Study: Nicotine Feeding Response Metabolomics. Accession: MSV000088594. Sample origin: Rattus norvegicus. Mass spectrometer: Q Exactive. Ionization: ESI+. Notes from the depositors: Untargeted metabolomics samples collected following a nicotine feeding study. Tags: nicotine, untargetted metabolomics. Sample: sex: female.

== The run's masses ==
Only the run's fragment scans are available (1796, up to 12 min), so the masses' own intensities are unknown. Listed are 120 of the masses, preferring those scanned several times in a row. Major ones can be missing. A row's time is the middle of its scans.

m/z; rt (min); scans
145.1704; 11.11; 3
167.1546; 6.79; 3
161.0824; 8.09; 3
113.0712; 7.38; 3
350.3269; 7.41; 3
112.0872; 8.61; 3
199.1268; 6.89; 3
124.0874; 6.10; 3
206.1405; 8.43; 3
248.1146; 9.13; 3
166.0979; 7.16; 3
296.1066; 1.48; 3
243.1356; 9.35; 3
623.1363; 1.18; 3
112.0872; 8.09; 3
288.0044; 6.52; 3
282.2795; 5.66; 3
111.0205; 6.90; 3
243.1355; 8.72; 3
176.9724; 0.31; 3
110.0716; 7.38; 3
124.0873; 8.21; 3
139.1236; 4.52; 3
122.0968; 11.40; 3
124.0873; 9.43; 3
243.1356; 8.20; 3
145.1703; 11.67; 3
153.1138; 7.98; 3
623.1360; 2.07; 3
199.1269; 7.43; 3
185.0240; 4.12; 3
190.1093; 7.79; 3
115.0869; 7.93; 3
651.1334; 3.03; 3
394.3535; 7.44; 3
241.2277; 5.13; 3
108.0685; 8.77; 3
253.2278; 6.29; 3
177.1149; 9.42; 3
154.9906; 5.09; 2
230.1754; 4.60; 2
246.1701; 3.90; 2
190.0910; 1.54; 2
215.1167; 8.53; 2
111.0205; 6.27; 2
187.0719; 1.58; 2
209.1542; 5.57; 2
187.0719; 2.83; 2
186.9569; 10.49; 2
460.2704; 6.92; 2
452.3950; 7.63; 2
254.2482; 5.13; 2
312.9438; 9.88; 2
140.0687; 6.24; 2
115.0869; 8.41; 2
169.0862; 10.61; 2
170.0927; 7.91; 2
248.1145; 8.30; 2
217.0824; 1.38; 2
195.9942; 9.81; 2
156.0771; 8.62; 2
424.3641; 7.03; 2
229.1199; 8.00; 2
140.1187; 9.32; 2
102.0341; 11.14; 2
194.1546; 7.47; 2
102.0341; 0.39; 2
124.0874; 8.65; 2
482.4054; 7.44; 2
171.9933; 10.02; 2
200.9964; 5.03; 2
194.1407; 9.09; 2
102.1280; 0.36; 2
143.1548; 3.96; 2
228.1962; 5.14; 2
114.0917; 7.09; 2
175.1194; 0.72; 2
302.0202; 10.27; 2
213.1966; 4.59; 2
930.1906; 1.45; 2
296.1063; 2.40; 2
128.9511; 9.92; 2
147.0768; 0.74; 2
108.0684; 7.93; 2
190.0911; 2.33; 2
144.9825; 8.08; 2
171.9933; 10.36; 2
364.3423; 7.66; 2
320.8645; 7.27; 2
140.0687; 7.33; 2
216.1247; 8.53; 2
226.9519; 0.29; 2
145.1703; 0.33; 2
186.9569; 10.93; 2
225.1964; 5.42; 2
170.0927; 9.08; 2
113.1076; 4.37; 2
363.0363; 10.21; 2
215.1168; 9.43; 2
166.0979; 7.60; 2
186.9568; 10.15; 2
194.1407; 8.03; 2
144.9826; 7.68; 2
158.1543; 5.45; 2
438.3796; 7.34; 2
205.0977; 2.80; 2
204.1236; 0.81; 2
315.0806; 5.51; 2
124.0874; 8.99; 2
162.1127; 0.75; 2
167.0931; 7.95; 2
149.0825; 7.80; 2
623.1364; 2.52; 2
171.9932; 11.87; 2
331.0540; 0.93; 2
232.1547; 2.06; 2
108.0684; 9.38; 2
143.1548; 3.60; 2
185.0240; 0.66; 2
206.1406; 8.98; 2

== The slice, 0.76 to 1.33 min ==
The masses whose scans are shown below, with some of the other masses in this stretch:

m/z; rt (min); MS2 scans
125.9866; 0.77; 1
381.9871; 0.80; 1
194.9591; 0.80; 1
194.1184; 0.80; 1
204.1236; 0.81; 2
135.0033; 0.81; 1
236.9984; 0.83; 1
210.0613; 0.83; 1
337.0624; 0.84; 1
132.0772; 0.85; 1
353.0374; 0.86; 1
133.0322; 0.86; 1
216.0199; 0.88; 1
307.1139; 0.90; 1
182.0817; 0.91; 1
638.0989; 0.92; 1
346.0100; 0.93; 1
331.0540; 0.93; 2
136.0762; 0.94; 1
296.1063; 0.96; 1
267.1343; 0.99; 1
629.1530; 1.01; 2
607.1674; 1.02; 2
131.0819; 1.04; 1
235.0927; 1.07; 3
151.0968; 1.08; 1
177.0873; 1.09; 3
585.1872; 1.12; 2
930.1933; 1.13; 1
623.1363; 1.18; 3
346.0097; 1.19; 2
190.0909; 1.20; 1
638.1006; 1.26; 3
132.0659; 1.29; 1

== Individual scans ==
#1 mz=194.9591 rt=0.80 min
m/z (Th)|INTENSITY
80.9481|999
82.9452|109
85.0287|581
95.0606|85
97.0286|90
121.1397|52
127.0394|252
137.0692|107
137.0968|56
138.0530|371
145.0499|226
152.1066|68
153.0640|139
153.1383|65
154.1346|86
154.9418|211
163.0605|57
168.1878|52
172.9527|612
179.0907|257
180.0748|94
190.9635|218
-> No annotation.

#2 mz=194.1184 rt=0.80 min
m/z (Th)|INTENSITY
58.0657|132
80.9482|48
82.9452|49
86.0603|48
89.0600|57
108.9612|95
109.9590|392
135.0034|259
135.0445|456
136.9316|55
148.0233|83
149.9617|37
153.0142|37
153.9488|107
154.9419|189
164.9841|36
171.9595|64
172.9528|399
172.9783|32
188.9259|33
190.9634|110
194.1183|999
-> Ion formula C11H16NO2+; adduct and structure open. A better scan would help confirm this.

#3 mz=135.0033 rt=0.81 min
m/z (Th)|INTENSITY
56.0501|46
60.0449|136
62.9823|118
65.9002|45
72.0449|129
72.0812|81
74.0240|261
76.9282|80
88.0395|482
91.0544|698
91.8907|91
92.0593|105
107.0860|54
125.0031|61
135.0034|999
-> Not annotated.

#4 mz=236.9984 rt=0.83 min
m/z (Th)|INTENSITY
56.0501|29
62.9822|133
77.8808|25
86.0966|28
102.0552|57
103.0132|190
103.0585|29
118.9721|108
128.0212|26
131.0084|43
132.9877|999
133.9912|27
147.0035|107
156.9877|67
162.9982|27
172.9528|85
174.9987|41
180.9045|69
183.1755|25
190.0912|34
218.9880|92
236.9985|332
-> Likely inorganic or metal-containing ion.

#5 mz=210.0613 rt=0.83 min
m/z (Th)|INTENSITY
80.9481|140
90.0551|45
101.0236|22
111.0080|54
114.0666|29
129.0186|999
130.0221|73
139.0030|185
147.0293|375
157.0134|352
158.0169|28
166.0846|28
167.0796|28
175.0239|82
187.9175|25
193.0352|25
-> Citric acid, C6H8O7, [M+NH4]+, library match (level 2). SMILES C(C(=O)O)C(O)(CC(=O)O)C(=O)O.
Assigned peaks: 111.0080 C5H3O3+; 129.0186 C5H5O4+; 147.0293 C5H7O5+ (CH5NO2 lost); 157.0134 C6H5O5+ (2 H2O + NH3 lost); 175.0239 C6H7O6+ (H2O + NH3 lost); 193.0352 C6H9O7+ (NH3 lost)

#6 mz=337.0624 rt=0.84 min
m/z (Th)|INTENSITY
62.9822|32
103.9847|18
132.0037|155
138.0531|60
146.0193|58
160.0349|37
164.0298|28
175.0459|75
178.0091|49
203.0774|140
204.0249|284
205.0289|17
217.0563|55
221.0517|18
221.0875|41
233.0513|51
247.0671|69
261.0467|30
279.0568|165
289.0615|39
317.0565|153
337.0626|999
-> Neutral losses: HF to 317.0565.

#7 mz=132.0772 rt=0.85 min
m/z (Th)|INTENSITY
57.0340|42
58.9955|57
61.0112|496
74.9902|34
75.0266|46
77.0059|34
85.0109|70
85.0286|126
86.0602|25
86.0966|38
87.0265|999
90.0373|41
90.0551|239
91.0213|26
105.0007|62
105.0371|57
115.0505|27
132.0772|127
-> Ion formula C4H10N3O2+; adduct and structure open. Some main peaks are unassigned, so the spectrum may be mixed.

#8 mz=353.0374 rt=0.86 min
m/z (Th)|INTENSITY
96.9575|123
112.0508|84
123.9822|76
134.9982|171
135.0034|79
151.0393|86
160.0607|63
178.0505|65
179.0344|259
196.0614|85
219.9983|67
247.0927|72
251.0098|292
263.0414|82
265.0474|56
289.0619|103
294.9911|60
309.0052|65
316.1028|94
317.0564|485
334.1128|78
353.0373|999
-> By mass alone: 160.0607 C6H10NO4+, 112.0508 C4H6N3O+.

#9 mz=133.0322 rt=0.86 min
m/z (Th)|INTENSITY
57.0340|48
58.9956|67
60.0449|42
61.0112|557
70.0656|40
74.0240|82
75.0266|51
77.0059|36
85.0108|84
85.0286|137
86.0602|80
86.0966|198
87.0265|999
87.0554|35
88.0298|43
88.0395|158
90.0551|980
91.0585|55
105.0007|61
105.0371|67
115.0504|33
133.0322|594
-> Neutral losses: CH2O2 to 87.0265, CH4S to 85.0286. By mass alone: 85.0286 C4H5O2+.

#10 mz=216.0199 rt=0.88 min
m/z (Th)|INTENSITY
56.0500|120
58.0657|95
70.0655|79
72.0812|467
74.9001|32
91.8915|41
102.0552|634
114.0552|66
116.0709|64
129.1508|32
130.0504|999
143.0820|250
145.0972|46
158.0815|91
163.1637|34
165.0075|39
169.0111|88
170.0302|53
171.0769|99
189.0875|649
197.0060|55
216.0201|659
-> Ion formula probably C6H8NaO7+. The selected precursor is its M+1 isotope peak.

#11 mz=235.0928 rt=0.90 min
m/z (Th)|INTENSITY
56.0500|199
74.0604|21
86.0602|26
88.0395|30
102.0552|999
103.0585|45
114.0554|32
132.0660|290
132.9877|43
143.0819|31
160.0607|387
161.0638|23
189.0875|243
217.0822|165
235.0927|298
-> Likely Ethylenediaminetriacetic acid, O=C(O)CNCCN(CC(=O)O)CC(=O)O (C8H14N2O6, [M+H]+). Class: Carboxylic acids and derivatives.
Assigned peaks: 56.0500 C3H6N+ (C5H9NO6 lost); 102.0552 C4H8NO2+ (piece *CCNCC(=O)O); 132.0660 C5H10NO3+ (C3H5NO3 lost); 132.9877 C2HN2O5+ (C6H14O lost); 160.0607 C6H10NO4+ (piece *CCN(CC(=O)O)CC(=O)O); 189.0875 C7H13N2O4+ (CH2O2 lost); 217.0822 C8H13N2O5+ (H2O lost); 235.0927 precursor
Possible structures for C8H14N2O6 [M+H]+ (probability): 0.71 Ethylenediaminetriacetic acid, O=C(O)CNCCN(CC(=O)O)CC(=O)O; 0.29 not listed

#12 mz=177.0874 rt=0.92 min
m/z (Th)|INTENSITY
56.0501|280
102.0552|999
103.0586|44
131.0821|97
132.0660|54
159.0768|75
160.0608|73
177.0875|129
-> Likely Ethylenediaminediacetic acid, O=C(O)CNCCNCC(=O)O (C6H12N2O4, [M+H]+). Class: Carboxylic acids and derivatives.
Assigned peaks: 56.0501 C3H6N+ (C3H7NO4 lost); 102.0552 C4H8NO2+ (piece *CCNCC(=O)O); 131.0821 C5H11N2O2+ (CH2O2 lost); 132.0660 C5H10NO3+ (CH3NO lost); 159.0768 C6H11N2O3+ (H2O lost); 160.0608 C6H10NO4+ (NH3 lost); 177.0875 precursor
Possible structures for C6H12N2O4 [M+H]+ (probability): 0.72 Ethylenediaminediacetic acid, O=C(O)CNCCNCC(=O)O; 0.11 2-[2-aminoethyl(carboxymethyl)amino]acetic acid, NCCN(CC(=O)O)CC(=O)O; 0.17 not listed

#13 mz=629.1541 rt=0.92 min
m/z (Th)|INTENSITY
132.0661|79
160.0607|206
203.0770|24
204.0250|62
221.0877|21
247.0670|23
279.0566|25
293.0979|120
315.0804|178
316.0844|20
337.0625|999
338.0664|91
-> By mass alone: 160.0607 C6H10NO4+, 132.0661 C5H10NO3+.

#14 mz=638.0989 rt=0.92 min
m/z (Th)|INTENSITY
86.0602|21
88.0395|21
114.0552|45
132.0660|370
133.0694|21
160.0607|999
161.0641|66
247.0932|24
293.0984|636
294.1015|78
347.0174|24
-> By mass alone: 160.0607 C6H10NO4+, 132.0660 C5H10NO3+.

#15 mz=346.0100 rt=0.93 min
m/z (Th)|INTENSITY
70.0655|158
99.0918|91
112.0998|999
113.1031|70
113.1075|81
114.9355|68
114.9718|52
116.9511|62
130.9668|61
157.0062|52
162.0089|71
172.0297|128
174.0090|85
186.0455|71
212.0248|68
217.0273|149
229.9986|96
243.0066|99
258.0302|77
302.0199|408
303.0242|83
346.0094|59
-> Neutral losses: CO2 to 302.0199. By mass alone: 113.1075 C6H13N2+, 99.0918 C5H11N2+, 70.0655 C4H8N+. Commonly read as 70.0655 (proline immonium), though other structures fit.

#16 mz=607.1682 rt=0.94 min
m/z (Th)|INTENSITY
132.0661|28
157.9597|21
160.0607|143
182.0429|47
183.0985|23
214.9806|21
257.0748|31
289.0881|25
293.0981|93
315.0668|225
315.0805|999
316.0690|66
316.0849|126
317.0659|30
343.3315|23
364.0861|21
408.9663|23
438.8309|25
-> By mass alone: 160.0607 C6H10NO4+. Candidate ion formulas, none certain: C29H27N4O11+ 0.09.

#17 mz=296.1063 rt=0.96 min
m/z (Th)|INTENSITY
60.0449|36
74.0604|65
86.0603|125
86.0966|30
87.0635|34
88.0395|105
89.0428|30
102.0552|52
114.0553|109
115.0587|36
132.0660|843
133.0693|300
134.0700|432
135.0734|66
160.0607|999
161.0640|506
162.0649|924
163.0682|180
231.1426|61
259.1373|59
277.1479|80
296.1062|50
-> By mass alone: 132.0660 C5H10NO3+, 114.0553 C5H8NO2+, 102.0552 C4H8NO2+, 88.0395 C3H6NO2+, 86.0603 C4H8NO+, 74.0604 C3H8NO+.

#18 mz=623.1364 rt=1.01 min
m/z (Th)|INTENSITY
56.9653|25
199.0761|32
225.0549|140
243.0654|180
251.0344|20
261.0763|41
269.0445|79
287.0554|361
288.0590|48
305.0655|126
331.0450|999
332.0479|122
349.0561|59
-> Candidate ion formulas, none certain: C26H27N2O16+ 0.30.

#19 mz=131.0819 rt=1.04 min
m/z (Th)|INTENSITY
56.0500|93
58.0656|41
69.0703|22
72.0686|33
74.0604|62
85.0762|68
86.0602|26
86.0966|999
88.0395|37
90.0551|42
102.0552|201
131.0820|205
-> Likely formula C5H10N2O2 ([M+H]+, ion C5H11N2O2+). Some main peaks are unassigned, so the spectrum may be mixed.

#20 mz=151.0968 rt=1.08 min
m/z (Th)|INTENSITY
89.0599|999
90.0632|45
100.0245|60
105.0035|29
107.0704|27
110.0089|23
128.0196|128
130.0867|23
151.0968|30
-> Likely Triethylene glycol, OCCOCCOCCO (C6H14O4, [M+H]+).
Assigned peaks: 89.0599 C4H9O2+ (piece *CCOCCO); 151.0968 precursor
Possible structures for C6H14O4 [M+H]+ (probability): 0.79 Triethylene glycol, OCCOCCOCCO; 0.21 not listed

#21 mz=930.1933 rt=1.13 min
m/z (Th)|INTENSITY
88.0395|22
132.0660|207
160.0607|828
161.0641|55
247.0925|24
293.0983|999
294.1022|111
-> By mass alone: 160.0607 C6H10NO4+, 132.0660 C5H10NO3+.

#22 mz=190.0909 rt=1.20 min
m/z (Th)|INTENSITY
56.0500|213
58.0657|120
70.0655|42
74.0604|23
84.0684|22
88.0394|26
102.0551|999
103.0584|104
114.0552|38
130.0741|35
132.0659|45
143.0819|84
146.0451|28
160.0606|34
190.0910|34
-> Tentatively 2-[3-(carboxymethyl)imidazolidin-1-yl]acetic acid, O=C(O)CN1CCN(CC(=O)O)C1 (C7H12N2O4, [M+H]+). Class: Carboxylic acids and derivatives. The selected precursor is its M+1 isotope peak.

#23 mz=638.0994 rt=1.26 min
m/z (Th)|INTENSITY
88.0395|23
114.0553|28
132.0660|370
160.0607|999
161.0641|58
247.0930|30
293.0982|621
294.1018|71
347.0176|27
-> By mass alone: 160.0607 C6H10NO4+, 132.0660 C5H10NO3+.

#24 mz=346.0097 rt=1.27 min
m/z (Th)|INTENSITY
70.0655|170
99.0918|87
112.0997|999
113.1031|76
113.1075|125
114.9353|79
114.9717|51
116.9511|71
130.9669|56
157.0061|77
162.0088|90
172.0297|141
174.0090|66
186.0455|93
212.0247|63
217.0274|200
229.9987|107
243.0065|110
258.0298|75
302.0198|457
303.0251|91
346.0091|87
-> Neutral losses: CO2 to 302.0198. By mass alone: 113.1075 C6H13N2+, 99.0918 C5H11N2+, 70.0655 C4H8N+. Commonly read as 70.0655 (proline immonium), though other structures fit.

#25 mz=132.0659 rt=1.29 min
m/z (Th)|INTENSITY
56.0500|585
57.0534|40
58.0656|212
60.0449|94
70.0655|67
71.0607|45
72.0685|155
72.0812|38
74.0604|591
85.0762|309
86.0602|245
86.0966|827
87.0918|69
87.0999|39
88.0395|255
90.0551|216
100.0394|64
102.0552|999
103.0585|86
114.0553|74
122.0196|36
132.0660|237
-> Ion formula probably C5H10NO3+.
Assigned peaks: 56.0500 C3H6N+ (C2H4O3 lost); 58.0656 C3H8N+ (C2H2O3 lost); 60.0449 C2H6NO+ (C3H4O2 lost); 70.0655 C4H8N+ (CH2O3 lost); 74.0604 C3H8NO+ (C2H2O2 lost); 86.0602 C4H8NO+ (CH2O2 lost); 88.0395 C3H6NO2+ (C2H4O lost); 90.0551 C3H8NO2+ (C2H2O lost); 100.0394 C4H6NO2+ (CH4O lost); 102.0552 C4H8NO2+ (CH2O lost); 114.0553 C5H8NO2+ (H2O lost); 132.0660 precursor

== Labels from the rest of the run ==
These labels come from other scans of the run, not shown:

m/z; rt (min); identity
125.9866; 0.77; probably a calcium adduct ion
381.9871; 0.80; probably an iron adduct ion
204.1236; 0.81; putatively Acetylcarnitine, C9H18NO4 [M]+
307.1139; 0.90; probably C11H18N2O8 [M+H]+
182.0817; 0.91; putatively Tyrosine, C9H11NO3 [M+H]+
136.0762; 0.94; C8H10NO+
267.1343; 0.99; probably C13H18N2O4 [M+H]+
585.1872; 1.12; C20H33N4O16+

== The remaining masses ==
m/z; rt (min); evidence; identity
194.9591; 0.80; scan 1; not assigned
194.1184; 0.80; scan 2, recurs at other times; probably C11H16NO2+ (perhaps background, or a peak's tail)
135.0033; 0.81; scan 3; not assigned
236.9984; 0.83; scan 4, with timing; probably [M+2Na-H]+ of the molecule that gives 210.0613 (putatively Citric acid)
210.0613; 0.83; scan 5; putatively Citric acid, C6H8O7 [M+NH4]+
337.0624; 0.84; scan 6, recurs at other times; not assigned (perhaps background, or a peak's tail)
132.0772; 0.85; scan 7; probably C4H10N3O2+ (the spectrum may be mixed)
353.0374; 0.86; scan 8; not assigned
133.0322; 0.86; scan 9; not assigned
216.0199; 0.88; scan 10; perhaps an isotope peak of C6H8NaO7+
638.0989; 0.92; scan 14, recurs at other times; not assigned (perhaps background, or a peak's tail)
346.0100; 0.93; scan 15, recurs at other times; not assigned (perhaps background, or a peak's tail)
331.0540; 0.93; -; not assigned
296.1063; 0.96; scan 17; not assigned
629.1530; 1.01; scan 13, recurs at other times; not assigned (perhaps background, or a peak's tail)
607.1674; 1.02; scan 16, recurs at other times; not assigned (perhaps background, or a peak's tail)
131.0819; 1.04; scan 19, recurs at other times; probably C5H10N2O2 [M+H]+ (the spectrum may be mixed) (perhaps background, or a peak's tail)
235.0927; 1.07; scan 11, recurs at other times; likely Ethylenediaminetriacetic acid, C8H14N2O6 [M+H]+ (perhaps background, or a peak's tail)
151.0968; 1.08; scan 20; likely Triethylene glycol, C6H14O4 [M+H]+, usually a lab contaminant
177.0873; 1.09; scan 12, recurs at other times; likely Ethylenediaminediacetic acid, C6H12N2O4 [M+H]+ (perhaps background, or a peak's tail)
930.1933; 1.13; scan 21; not assigned
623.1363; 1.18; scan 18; not assigned
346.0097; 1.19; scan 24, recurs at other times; not assigned (perhaps background, or a peak's tail)
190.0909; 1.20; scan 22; perhaps an isotope peak of C7H13N2O4+
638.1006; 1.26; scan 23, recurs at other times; not assigned (perhaps background, or a peak's tail)
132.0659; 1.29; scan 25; tentatively C5H10NO3+

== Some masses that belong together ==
- At 0.83 min, 2 masses probably come from one molecule, putatively Citric acid (C6H8O7): 210.0613 [M+NH4]+ and 236.9984 [M+2Na-H]+.